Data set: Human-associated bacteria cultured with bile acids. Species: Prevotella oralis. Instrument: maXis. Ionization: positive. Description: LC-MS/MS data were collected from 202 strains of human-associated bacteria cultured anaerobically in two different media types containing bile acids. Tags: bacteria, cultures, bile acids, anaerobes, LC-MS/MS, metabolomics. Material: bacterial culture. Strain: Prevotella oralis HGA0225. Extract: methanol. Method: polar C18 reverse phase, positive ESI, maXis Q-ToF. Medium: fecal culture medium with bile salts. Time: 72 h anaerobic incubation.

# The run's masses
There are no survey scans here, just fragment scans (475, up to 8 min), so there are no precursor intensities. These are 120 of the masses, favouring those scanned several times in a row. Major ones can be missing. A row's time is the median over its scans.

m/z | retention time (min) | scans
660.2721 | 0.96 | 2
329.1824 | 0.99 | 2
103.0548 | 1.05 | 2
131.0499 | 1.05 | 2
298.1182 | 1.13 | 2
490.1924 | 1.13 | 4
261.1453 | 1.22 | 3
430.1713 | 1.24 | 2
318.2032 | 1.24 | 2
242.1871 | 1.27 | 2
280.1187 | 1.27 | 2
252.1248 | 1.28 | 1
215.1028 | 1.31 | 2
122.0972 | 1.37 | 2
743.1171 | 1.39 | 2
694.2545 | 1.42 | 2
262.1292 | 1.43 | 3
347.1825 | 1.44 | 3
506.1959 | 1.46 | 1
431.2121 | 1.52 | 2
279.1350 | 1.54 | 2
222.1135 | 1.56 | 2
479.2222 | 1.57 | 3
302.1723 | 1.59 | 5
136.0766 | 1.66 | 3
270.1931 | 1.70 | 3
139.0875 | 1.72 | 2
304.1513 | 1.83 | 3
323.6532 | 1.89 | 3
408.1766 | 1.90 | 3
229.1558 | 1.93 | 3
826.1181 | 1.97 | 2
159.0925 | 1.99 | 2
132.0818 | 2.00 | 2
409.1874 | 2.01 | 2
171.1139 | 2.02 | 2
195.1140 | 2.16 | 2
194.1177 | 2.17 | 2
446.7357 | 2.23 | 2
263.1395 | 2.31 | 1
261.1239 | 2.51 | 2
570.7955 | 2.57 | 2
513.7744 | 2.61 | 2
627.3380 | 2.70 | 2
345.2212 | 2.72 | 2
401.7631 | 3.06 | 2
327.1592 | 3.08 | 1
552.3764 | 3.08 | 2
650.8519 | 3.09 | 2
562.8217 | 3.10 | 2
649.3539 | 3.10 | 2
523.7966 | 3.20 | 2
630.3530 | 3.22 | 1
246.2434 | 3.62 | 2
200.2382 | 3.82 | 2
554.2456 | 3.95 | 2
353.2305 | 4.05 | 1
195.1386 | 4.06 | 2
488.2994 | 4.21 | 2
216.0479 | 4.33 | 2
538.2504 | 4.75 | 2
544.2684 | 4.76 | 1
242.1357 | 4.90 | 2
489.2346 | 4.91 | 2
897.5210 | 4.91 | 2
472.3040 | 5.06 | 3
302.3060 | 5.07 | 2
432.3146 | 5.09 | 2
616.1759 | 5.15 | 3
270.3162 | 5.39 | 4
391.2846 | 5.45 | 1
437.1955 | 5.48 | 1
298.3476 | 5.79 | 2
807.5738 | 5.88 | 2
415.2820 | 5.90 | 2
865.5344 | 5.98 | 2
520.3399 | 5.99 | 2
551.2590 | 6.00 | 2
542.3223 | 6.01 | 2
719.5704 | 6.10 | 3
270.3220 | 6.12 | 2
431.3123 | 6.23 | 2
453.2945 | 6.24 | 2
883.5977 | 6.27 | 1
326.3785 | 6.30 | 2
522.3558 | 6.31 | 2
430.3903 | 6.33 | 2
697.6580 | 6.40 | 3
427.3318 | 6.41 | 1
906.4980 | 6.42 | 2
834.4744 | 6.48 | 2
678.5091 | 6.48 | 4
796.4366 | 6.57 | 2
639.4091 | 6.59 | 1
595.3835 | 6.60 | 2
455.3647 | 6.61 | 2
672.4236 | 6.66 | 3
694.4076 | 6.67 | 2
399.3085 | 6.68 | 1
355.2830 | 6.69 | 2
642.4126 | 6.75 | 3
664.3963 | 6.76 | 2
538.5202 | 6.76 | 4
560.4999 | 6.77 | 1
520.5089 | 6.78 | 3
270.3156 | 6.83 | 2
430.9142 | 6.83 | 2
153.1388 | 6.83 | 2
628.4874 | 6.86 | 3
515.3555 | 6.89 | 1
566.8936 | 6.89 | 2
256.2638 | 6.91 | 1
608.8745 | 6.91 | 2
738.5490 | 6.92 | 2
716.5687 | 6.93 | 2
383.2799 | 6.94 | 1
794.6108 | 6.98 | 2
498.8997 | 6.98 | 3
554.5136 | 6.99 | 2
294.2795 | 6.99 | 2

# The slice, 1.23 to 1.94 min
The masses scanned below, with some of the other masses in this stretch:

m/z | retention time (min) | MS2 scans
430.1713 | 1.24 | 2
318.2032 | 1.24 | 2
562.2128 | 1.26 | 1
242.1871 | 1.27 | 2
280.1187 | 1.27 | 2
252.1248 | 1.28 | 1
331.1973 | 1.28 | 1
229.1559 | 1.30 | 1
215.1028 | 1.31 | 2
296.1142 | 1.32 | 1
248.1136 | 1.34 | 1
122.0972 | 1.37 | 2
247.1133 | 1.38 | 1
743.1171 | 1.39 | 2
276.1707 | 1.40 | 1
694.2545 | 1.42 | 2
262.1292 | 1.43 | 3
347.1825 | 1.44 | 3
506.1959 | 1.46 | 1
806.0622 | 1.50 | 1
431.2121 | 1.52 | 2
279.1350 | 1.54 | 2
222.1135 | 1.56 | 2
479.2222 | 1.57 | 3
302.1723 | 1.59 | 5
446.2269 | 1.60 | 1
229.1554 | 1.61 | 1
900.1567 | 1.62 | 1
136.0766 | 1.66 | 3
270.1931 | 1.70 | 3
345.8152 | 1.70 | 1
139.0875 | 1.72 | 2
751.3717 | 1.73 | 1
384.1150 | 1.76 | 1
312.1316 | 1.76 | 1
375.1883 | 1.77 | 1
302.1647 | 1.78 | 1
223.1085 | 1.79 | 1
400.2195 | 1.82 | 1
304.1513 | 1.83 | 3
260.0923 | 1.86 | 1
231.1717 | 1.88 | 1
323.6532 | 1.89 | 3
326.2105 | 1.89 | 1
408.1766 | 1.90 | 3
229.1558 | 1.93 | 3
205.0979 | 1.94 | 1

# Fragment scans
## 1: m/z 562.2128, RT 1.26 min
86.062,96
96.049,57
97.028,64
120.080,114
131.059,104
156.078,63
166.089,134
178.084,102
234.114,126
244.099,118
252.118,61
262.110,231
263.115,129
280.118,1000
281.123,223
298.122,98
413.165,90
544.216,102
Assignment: Ion formula probably C24H36NO14+. A better scan would help confirm this.
Fragment ions:
86.062: C4H8NO+
97.028: C5H5O2+
234.114: C13H16NO3+
244.099: C14H14NO3+
262.110: C14H16NO4+
263.115: C11H19O7+
280.118: C14H18NO5+
298.122: C21H16NO+

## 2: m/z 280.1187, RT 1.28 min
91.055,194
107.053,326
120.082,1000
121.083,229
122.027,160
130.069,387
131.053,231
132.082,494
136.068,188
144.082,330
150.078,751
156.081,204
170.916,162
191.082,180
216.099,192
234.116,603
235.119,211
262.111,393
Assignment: Composition C14H18NO5+; not identified further.
Fragment ions:
91.055: C7H7+ loss of C7H11NO5
120.082: C8H10N+ loss of C6H8O5
132.082: C9H10N+ loss of C5H8O5
144.082: C10H10N+ loss of C4H8O5
150.078: C5H12NO4+ loss of C9H6O
156.081: C11H10N+ loss of C3H8O5
234.116: C13H16NO3+ loss of CH2O2
262.111: C14H16NO4+ loss of H2O

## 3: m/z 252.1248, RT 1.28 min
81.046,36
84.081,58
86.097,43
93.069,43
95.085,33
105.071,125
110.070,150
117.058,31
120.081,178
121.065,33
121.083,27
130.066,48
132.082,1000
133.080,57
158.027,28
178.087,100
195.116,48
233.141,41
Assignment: Ion formula probably C13H18NO4+.
Fragment ions:
84.081: C5H10N+ loss of C8H8O4
86.097: C5H12N+ loss of C8H6O4
93.069: C7H9+ loss of C6H9NO4
105.071: C8H9+ loss of C5H9NO4
120.081: C8H10N+ loss of C5H8O4
130.066: C9H8N+ loss of C4H10O4
132.082: C9H10N+ loss of C4H8O4
178.087: C10H12NO2+ loss of C3H6O2

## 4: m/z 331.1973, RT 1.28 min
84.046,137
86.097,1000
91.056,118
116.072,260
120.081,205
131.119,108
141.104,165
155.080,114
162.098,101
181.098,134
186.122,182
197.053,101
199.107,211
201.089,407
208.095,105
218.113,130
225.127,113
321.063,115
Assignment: C14H27N4O5+; most likely C14H26N4O5 as [M+H]+. No structure assigned. A better scan would help confirm this.
Candidates for C14H26N4O5 [M+H]+, with the chance of each:
Leu-Gln-Ala, CC(C)CC(N)C(=O)NC(CCC(N)=O)C(=O)NC(C)C(=O)O 0.05
Ile-Gln-Ala, CCC(C)C(N)C(=O)NC(CCC(N)=O)C(=O)NC(C)C(=O)O 0.05
something else 0.90
Fragment ions:
84.046: C4H6NO+
86.097: C5H12N+
91.056: C7H7+
116.072: C5H10NO2+
120.081: C8H10N+
131.119: C6H15N2O+
141.104: C7H13N2O+ loss of C7H14N2O4
181.098: C9H13N2O2+ loss of C5H14N2O3
199.107: C9H15N2O3+ loss of C5H12N2O2
201.089: C8H13N2O4+ loss of C6H14N2O
208.095: C6H14N3O5+ loss of C8H13N
218.113: C8H16N3O4+ loss of C6H11NO

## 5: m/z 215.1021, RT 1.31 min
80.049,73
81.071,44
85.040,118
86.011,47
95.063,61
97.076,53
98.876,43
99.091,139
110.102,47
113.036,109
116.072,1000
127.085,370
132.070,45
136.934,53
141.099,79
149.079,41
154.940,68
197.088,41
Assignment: Ion formula probably C9H15N2O4+. Likely class: Carboxylic acids and derivatives.
Fragment ions:
80.049: C5H6N+ loss of C4H9NO4
81.071: C6H9+ loss of C3H6N2O4
85.040: C3H5N2O+ loss of C6H10O3
97.076: C5H9N2+ loss of C4H6O4
99.091: C5H11N2+ loss of C4H4O4
113.036: C4H5N2O2+ loss of C5H10O2
116.072: C5H10NO2+ loss of C4H5NO2

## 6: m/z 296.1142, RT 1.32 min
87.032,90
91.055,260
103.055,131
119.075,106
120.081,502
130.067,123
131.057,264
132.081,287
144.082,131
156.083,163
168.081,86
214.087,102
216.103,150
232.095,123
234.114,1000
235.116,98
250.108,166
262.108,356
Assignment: C14H18NO6+; most likely C14H17NO6 as [M+H]+. No structure assigned.
Candidates for C14H17NO6 [M+H]+, with the chance of each:
2-[[(1R)-1-carboxy-2-phenylethyl]amino]pentanedioic acid, O=C(O)CCC(NC(Cc1ccccc1)C(=O)O)C(=O)O 0.19
something else 0.81
Fragment ions:
91.055: C7H7+
103.055: C8H7+ loss of C6H11NO6
120.081: C8H10N+ loss of C6H8O6
130.067: C9H8N+ loss of C5H10O6
132.081: C9H10N+ loss of C5H8O6
144.082: C10H10N+ loss of C4H8O6
168.081: C12H10N+
214.087: C13H12NO2+
216.103: C13H14NO2+ loss of CH4O4
234.114: C13H16NO3+ loss of CH2O3
250.108: C13H16NO4+ loss of CH2O2

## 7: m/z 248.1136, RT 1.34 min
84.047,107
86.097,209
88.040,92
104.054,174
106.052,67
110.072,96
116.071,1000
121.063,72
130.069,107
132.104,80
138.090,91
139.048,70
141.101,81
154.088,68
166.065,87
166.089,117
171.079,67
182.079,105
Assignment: Neutral losses: C5H8O4 to 116.071. Fragments with one fitting formula: 154.088 C8H12NO2+, 132.104 C6H14NO2+, 116.071 C5H10NO2+, 88.040 C3H6NO2+, 86.097 C5H12N+. Possible markers: 86.097 (leucine or isoleucine immonium). Formula candidates: C10H18NO6+, score 0.37.

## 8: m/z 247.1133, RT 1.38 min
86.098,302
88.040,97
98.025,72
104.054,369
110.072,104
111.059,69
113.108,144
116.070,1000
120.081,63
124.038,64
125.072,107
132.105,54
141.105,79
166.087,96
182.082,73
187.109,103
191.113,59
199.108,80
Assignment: Ion formula probably C10H19N2O3S+. A better scan would help confirm this.
Candidates for C10H18N2O3S [M+H]+, with the chance of each:
Methionylproline, CSCCC(N)C(=O)N1CCCC1C(=O)O 0.47
something else 0.53
Fragment ions:
88.040: C3H6NO2+ loss of C7H13NOS
98.025: C4H4NO2+ loss of C6H15NOS
104.054: C4H10NS+ loss of C6H9NO3
113.108: C6H13N2+ loss of C4H6O3S
116.070: C5H10NO2+ loss of C5H9NOS
120.081: C8H10N+
125.072: C6H9N2O+ loss of C4H10O2S
166.087: C9H12NO2+
182.082: C9H12NO3+
187.109: C8H15N2O3+ loss of C2H4S
191.113: C9H19O2S+ loss of CN2O
199.108: C9H15N2O3+ loss of CH4S

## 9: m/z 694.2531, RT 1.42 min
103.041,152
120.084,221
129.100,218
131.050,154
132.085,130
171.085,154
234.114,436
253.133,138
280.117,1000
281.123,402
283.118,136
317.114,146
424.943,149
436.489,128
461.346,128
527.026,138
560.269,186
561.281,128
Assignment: Ion formula probably C29H44NO18+. A better scan would help confirm this.
Fragment ions:
103.041: C4H7O3+
131.050: C9H7O+
234.114: C13H16NO3+
283.118: C14H19O6+

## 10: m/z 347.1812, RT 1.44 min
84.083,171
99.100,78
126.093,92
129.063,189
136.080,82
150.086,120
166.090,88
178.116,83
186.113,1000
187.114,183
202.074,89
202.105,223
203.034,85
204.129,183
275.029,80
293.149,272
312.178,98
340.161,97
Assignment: Neutral losses: 3 H2O to 293.149.

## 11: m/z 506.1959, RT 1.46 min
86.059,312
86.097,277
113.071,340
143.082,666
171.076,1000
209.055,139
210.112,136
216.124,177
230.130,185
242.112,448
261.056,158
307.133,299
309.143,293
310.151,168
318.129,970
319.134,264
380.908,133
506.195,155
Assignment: Fragments with one fitting formula: 113.071 C5H9N2O+, 86.097 C5H12N+, 86.059 C4H8NO+. Possible markers: 86.097 (leucine or isoleucine immonium). Formula candidates: C24H32N3O7S+, score 0.11.

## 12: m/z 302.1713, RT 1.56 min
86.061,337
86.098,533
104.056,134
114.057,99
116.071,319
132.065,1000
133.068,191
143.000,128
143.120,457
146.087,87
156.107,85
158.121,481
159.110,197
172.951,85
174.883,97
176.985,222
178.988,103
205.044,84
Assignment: Ion formula probably C13H24N3O5+.
Candidates for C13H23N3O5 [M+H]+, with the chance of each:
CC(C)CC(NC(=O)CN)C(=O)N1CC(O)CC1C(=O)O 0.13
CC(C)CC(N)C(=O)NCC(=O)N1CC(O)CC1C(=O)O (in silico) 0.04
something else 0.83
Fragment ions:
86.061: C4H8NO+
86.098: C5H12N+
114.057: C5H8NO2+ loss of C8H16N2O3
116.071: C5H10NO2+ loss of C8H14N2O3
132.065: C5H10NO3+ loss of C8H14N2O2
143.000: C5H3O5+ loss of C8H21N3
143.120: C7H15N2O+ loss of C6H9NO4

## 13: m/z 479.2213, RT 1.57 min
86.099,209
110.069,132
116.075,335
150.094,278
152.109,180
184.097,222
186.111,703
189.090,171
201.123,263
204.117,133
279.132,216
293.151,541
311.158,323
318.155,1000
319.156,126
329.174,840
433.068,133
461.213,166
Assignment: Neutral losses: H2O to 461.213.

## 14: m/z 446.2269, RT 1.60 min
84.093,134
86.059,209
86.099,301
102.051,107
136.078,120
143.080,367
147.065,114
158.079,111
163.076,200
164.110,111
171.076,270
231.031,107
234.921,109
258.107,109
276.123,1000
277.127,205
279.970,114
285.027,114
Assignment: C18H32N5O8+; most likely C18H31N5O8 as [M+H]+. No structure assigned. A better scan would help confirm this.
Candidates for C18H31N5O8 [M+H]+, with the chance of each:
CC(C)CC(NC(=O)CN)C(=O)N1CC(O)CC1C(=O)NCC(=O)NC(CO)C(=O)O (in silico) 0.07
CCC(C)C(NC(=O)CN)C(=O)N1CC(O)CC1C(=O)NCC(=O)NC(CO)C(=O)O (in silico) 0.03
something else 0.90
Fragment ions:
163.076: C10H11O2+

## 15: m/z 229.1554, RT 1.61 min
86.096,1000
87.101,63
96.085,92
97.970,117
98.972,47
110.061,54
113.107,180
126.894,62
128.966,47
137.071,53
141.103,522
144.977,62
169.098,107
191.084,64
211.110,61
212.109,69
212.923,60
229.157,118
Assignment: Ion formula probably C11H21N2O3+.
Fragment ions:
86.096: C5H12N+ loss of C6H9NO3
110.061: C6H8NO+ loss of C5H13NO2
113.107: C6H13N2+ loss of C5H8O3
141.103: C7H13N2O+ loss of C4H8O2
169.098: C8H13N2O2+ loss of C3H8O
229.157: C11H21N2O3+ precursor

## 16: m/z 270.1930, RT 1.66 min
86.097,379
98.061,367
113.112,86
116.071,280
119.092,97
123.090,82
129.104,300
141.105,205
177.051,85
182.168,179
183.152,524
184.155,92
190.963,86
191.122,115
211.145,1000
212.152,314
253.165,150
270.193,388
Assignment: Ion formula probably C12H24N5O2+.
Candidates for C12H23N5O2 [M+H]+, with the chance of each:
cyclo(L-Leu-Arg), CC(C)CC1NC(=O)C(CCCNC(=N)N)NC1=O 0.40
CCC(C)C1NC(=O)C(CCCNC(=N)N)NC1=O (in silico) 0.03
something else 0.57
Fragment ions:
86.097: C5H12N+ loss of C7H12N4O2
98.061: C5H8NO+ loss of C7H16N4O
116.071: C5H10NO2+ loss of C7H14N4
129.104: C6H13N2O+ loss of C6H11N3O
182.168: C10H20N3+ loss of C2H4N2O2
183.152: C10H19N2O+ loss of C2H5N3O
211.145: C11H19N2O2+ loss of CH5N3
212.152: C9H18N5O+ loss of C3H6O
253.165: C12H21N4O2+ loss of NH3
270.193: C12H24N5O2+ precursor

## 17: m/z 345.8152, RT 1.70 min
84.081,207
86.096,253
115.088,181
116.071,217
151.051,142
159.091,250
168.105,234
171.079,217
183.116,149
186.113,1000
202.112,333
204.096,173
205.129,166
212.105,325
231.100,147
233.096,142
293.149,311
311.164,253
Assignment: Fragments with one fitting formula: 116.071 C5H10NO2+, 115.088 C5H11N2O+, 86.096 C5H12N+, 84.081 C5H10N+. Possible markers: 86.096 (leucine or isoleucine immonium), 84.081 (lysine or pipecolate immonium).

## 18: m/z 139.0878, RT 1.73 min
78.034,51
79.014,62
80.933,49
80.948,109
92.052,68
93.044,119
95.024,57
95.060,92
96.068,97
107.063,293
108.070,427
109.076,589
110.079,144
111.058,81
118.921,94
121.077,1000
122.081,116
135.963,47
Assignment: C7H11N2O+; most likely C7H10N2O as [M+H]+. No structure assigned.
Fragment ions:
78.034: C5H4N+ loss of C2H7NO
95.024: C4H3N2O+ loss of C3H8
95.060: C5H7N2+ loss of C2H4O
109.076: C6H9N2+ loss of CH2O
121.077: C7H9N2+ loss of H2O

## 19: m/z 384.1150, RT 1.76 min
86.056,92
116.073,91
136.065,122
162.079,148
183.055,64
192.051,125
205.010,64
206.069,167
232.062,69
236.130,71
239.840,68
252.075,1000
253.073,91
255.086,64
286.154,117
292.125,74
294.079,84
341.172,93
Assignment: Tentatively S-N6-succinyladenosine, O=C(O)CC(Nc1ncnc2c1ncn2C1OC(CO)C(O)C1O)C(=O)O (C14H17N5O8, [M+H]+).
Candidates for C14H17N5O8 [M+H]+, with the chance of each:
S-N6-succinyladenosine, O=C(O)CC(Nc1ncnc2c1ncn2C1OC(CO)C(O)C1O)C(=O)O 0.53
something else 0.47
Fragment ions:
162.079: C7H8N5+
183.055: C11H7N2O+
205.010: C5H5N2O7+ loss of C9H13N3O
206.069: C8H8N5O2+ loss of C6H10O6
252.075: C9H10N5O4+ loss of C5H8O4

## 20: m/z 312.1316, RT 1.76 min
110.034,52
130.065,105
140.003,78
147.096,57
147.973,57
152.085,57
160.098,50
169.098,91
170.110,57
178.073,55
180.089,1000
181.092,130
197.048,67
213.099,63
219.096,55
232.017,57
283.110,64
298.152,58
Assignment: Ion formula probably C12H18N5O5+.
Candidates for C12H17N5O5 [M+H]+, with the chance of each:
N2,N2-Dimethylguanosine, CN(C)c1nc2c(ncn2C2OC(CO)C(O)C2O)c(=O)[nH]1 0.38
something else 0.62
Fragment ions:
110.034: C4H4N3O+
130.065: C9H8N+ loss of C3H10N4O5
160.098: C7H14NO3+ loss of C5H4N4O2
169.098: C8H13N2O2+ loss of C4H5N3O3
180.089: C7H10N5O+ loss of C5H8O4
213.099: C8H13N4O3+ loss of C4H5NO2

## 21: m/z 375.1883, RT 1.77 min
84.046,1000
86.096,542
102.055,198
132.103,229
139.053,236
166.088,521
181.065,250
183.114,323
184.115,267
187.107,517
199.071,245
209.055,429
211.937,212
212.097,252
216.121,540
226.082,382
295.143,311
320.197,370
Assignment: C15H27N4O7+; most likely C15H26N4O7 as [M+H]+. No structure assigned. A better scan would help confirm this.
Fragment ions:
84.046: C4H6NO+
86.096: C5H12N+
102.055: C4H8NO2+
132.103: C6H14NO2+
139.053: C11H7+
166.088: C9H12NO2+
181.065: C13H9O+
183.114: C9H15N2O2+ loss of C6H12N2O5
187.107: C8H15N2O3+ loss of C7H12N2O4
199.071: C8H11N2O4+ loss of C7H16N2O3
226.082: C9H12N3O4+ loss of C6H15NO3
295.143: C13H19N4O4+

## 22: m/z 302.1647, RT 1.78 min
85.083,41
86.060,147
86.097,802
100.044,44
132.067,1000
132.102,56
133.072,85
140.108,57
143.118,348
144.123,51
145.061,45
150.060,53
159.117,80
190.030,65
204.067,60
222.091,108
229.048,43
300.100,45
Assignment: Fragments with one fitting formula: 86.097 C5H12N+, 86.060 C4H8NO+. Possible markers: 86.097 (leucine or isoleucine immonium).

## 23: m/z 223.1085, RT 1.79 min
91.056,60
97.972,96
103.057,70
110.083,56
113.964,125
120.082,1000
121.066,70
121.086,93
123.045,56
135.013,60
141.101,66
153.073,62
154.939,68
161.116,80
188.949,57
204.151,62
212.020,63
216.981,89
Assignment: Ion formula probably C11H15N2O3+.
Fragment ions:
91.056: C7H7+ loss of C4H8N2O3
120.082: C8H10N+ loss of C3H5NO3
121.066: C8H9O+ loss of C3H6N2O2
123.045: C7H7O2+ loss of C4H8N2O

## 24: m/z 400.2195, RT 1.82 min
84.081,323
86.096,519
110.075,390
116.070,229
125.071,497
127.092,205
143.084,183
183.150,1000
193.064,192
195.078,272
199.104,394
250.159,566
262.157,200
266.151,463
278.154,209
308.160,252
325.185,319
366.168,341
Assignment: Fragments with one fitting formula: 116.070 C5H10NO2+, 86.096 C5H12N+, 84.081 C5H10N+. Possible markers: 86.096 (leucine or isoleucine immonium), 84.081 (lysine or pipecolate immonium).

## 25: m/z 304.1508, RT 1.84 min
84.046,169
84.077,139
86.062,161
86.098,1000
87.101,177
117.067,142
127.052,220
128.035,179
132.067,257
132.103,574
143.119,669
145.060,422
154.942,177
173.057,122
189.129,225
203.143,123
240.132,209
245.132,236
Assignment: Ion formula probably C12H22N3O6+.
Candidates for C12H21N3O6 [M+H]+, with the chance of each:
Gly-Asp-Leu, CC(C)CC(NC(=O)C(CC(=O)O)NC(=O)CN)C(=O)O 0.16
Asp-Gly-Leu, CC(C)CC(NC(=O)CNC(=O)C(N)CC(=O)O)C(=O)O 0.08
Asp-Gly-Ile, CCC(C)C(NC(=O)CNC(=O)C(N)CC(=O)O)C(=O)O 0.07
Gly-Asp-Ile, CCC(C)C(NC(=O)C(CC(=O)O)NC(=O)CN)C(=O)O 0.06
Gly-Leu-Asp, CC(C)CC(NC(=O)CN)C(=O)NC(CC(=O)O)C(=O)O 0.03
something else 0.60
Fragment ions:
84.046: C4H6NO+
86.098: C5H12N+
117.067: C4H9N2O2+ loss of C8H13NO4
127.052: C5H7N2O2+ loss of C7H15NO4
128.035: C5H6NO3+ loss of C7H16N2O3
132.067: C5H10NO3+ loss of C7H12N2O3
132.103: C6H14NO2+ loss of C6H8N2O4
143.119: C7H15N2O+ loss of C5H7NO5
145.060: C5H9N2O3+ loss of C7H13NO3
173.057: C6H9N2O4+ loss of C6H13NO2

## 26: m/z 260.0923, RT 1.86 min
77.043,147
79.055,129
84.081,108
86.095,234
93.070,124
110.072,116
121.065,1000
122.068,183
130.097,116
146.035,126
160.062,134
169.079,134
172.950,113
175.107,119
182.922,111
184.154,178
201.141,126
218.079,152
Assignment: Ion formula probably C14H14NO4+.

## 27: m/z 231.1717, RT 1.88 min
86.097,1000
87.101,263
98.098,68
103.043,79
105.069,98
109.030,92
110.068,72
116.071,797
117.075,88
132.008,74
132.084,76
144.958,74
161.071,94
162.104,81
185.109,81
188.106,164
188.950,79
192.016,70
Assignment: C11H23N2O3+; most likely C11H22N2O3 as [M+H]+. No structure assigned.
Fragment ions:
86.097: C5H12N+ loss of C6H11NO3
98.098: C6H12N+ loss of C5H11NO3
105.069: C8H9+
109.030: C6H5O2+
116.071: C5H10NO2+ loss of C6H13NO

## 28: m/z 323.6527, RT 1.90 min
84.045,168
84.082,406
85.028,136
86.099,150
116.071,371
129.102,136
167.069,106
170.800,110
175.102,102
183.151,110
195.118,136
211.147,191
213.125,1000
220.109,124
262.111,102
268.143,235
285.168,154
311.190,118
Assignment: Fragments with one fitting formula: 116.071 C5H10NO2+, 84.082 C5H10N+, 84.045 C4H6NO+. Possible markers: 84.082 (lysine or pipecolate immonium), 84.045 (glutamate or glutamine fragment).

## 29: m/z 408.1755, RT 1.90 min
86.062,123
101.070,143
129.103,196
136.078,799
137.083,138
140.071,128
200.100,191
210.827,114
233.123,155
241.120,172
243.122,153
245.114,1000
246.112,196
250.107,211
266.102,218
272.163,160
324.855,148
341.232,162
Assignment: C19H26N3O7+; most likely C19H25N3O7 as [M+H]+. No structure assigned. A better scan would help confirm this.
Candidates for C19H25N3O7 [M+H]+, with the chance of each:
Tyr-Pro-Glu, NC(Cc1ccc(O)cc1)C(=O)N1CCCC1C(=O)NC(CCC(=O)O)C(=O)O 0.17
Tyr-Glu-Pro, NC(Cc1ccc(O)cc1)C(=O)NC(CCC(=O)O)C(=O)N1CCCC1C(=O)O 0.03
something else 0.80
Fragment ions:
129.103: C6H13N2O+
136.078: C8H10NO+
140.071: C7H10NO2+
241.120: C11H17N2O4+ loss of C8H9NO3
245.114: C10H17N2O5+ loss of C9H9NO2
250.107: C13H16NO4+ loss of C6H10N2O3
266.102: C13H16NO5+ loss of C6H10N2O2

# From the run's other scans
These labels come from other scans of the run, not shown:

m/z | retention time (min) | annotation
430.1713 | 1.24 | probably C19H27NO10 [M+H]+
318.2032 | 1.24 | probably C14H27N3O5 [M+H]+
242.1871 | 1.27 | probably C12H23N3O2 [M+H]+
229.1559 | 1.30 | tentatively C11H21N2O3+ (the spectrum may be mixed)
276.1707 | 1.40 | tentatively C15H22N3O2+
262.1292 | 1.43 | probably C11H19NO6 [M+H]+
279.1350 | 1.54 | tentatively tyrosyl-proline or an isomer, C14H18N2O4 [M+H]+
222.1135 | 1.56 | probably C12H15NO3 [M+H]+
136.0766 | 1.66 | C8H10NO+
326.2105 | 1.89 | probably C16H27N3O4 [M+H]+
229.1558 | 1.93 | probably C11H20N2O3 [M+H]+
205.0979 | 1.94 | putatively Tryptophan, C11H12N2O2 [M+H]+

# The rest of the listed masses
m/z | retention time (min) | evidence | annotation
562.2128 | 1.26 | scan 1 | tentatively C24H36NO14+
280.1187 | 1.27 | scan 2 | C14H18NO5+
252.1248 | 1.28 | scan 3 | tentatively C13H18NO4+
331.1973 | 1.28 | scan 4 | probably C14H26N4O5 [M+H]+
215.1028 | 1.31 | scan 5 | tentatively C9H15N2O4+
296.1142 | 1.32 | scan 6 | probably C14H17NO6 [M+H]+
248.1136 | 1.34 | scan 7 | unlabelled
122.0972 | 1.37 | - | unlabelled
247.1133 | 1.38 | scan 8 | tentatively C10H19N2O3S+
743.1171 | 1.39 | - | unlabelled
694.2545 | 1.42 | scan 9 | tentatively C29H44NO18+
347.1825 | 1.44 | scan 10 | unlabelled
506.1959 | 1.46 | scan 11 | unlabelled
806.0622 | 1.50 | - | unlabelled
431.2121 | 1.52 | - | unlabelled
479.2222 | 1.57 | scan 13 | unlabelled
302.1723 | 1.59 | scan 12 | tentatively C13H24N3O5+
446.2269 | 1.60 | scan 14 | probably C18H31N5O8 [M+H]+
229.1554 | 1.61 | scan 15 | tentatively C11H21N2O3+
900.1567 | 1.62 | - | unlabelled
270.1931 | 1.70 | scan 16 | tentatively C12H24N5O2+
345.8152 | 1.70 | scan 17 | unlabelled
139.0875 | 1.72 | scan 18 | probably C7H10N2O [M+H]+
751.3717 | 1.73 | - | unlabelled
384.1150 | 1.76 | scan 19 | tentatively S-N6-succinyladenosine, C14H17N5O8 [M+H]+
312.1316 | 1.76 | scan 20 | tentatively C12H18N5O5+
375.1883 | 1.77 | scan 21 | probably C15H26N4O7 [M+H]+
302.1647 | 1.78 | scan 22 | unlabelled
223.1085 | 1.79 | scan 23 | tentatively C11H15N2O3+
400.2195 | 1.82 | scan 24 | unlabelled
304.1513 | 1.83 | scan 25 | tentatively C12H22N3O6+
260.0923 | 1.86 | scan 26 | tentatively C14H14NO4+
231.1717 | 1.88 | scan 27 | probably C11H22N2O3 [M+H]+
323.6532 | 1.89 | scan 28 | unlabelled
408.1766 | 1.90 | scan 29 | probably C19H25N3O7 [M+H]+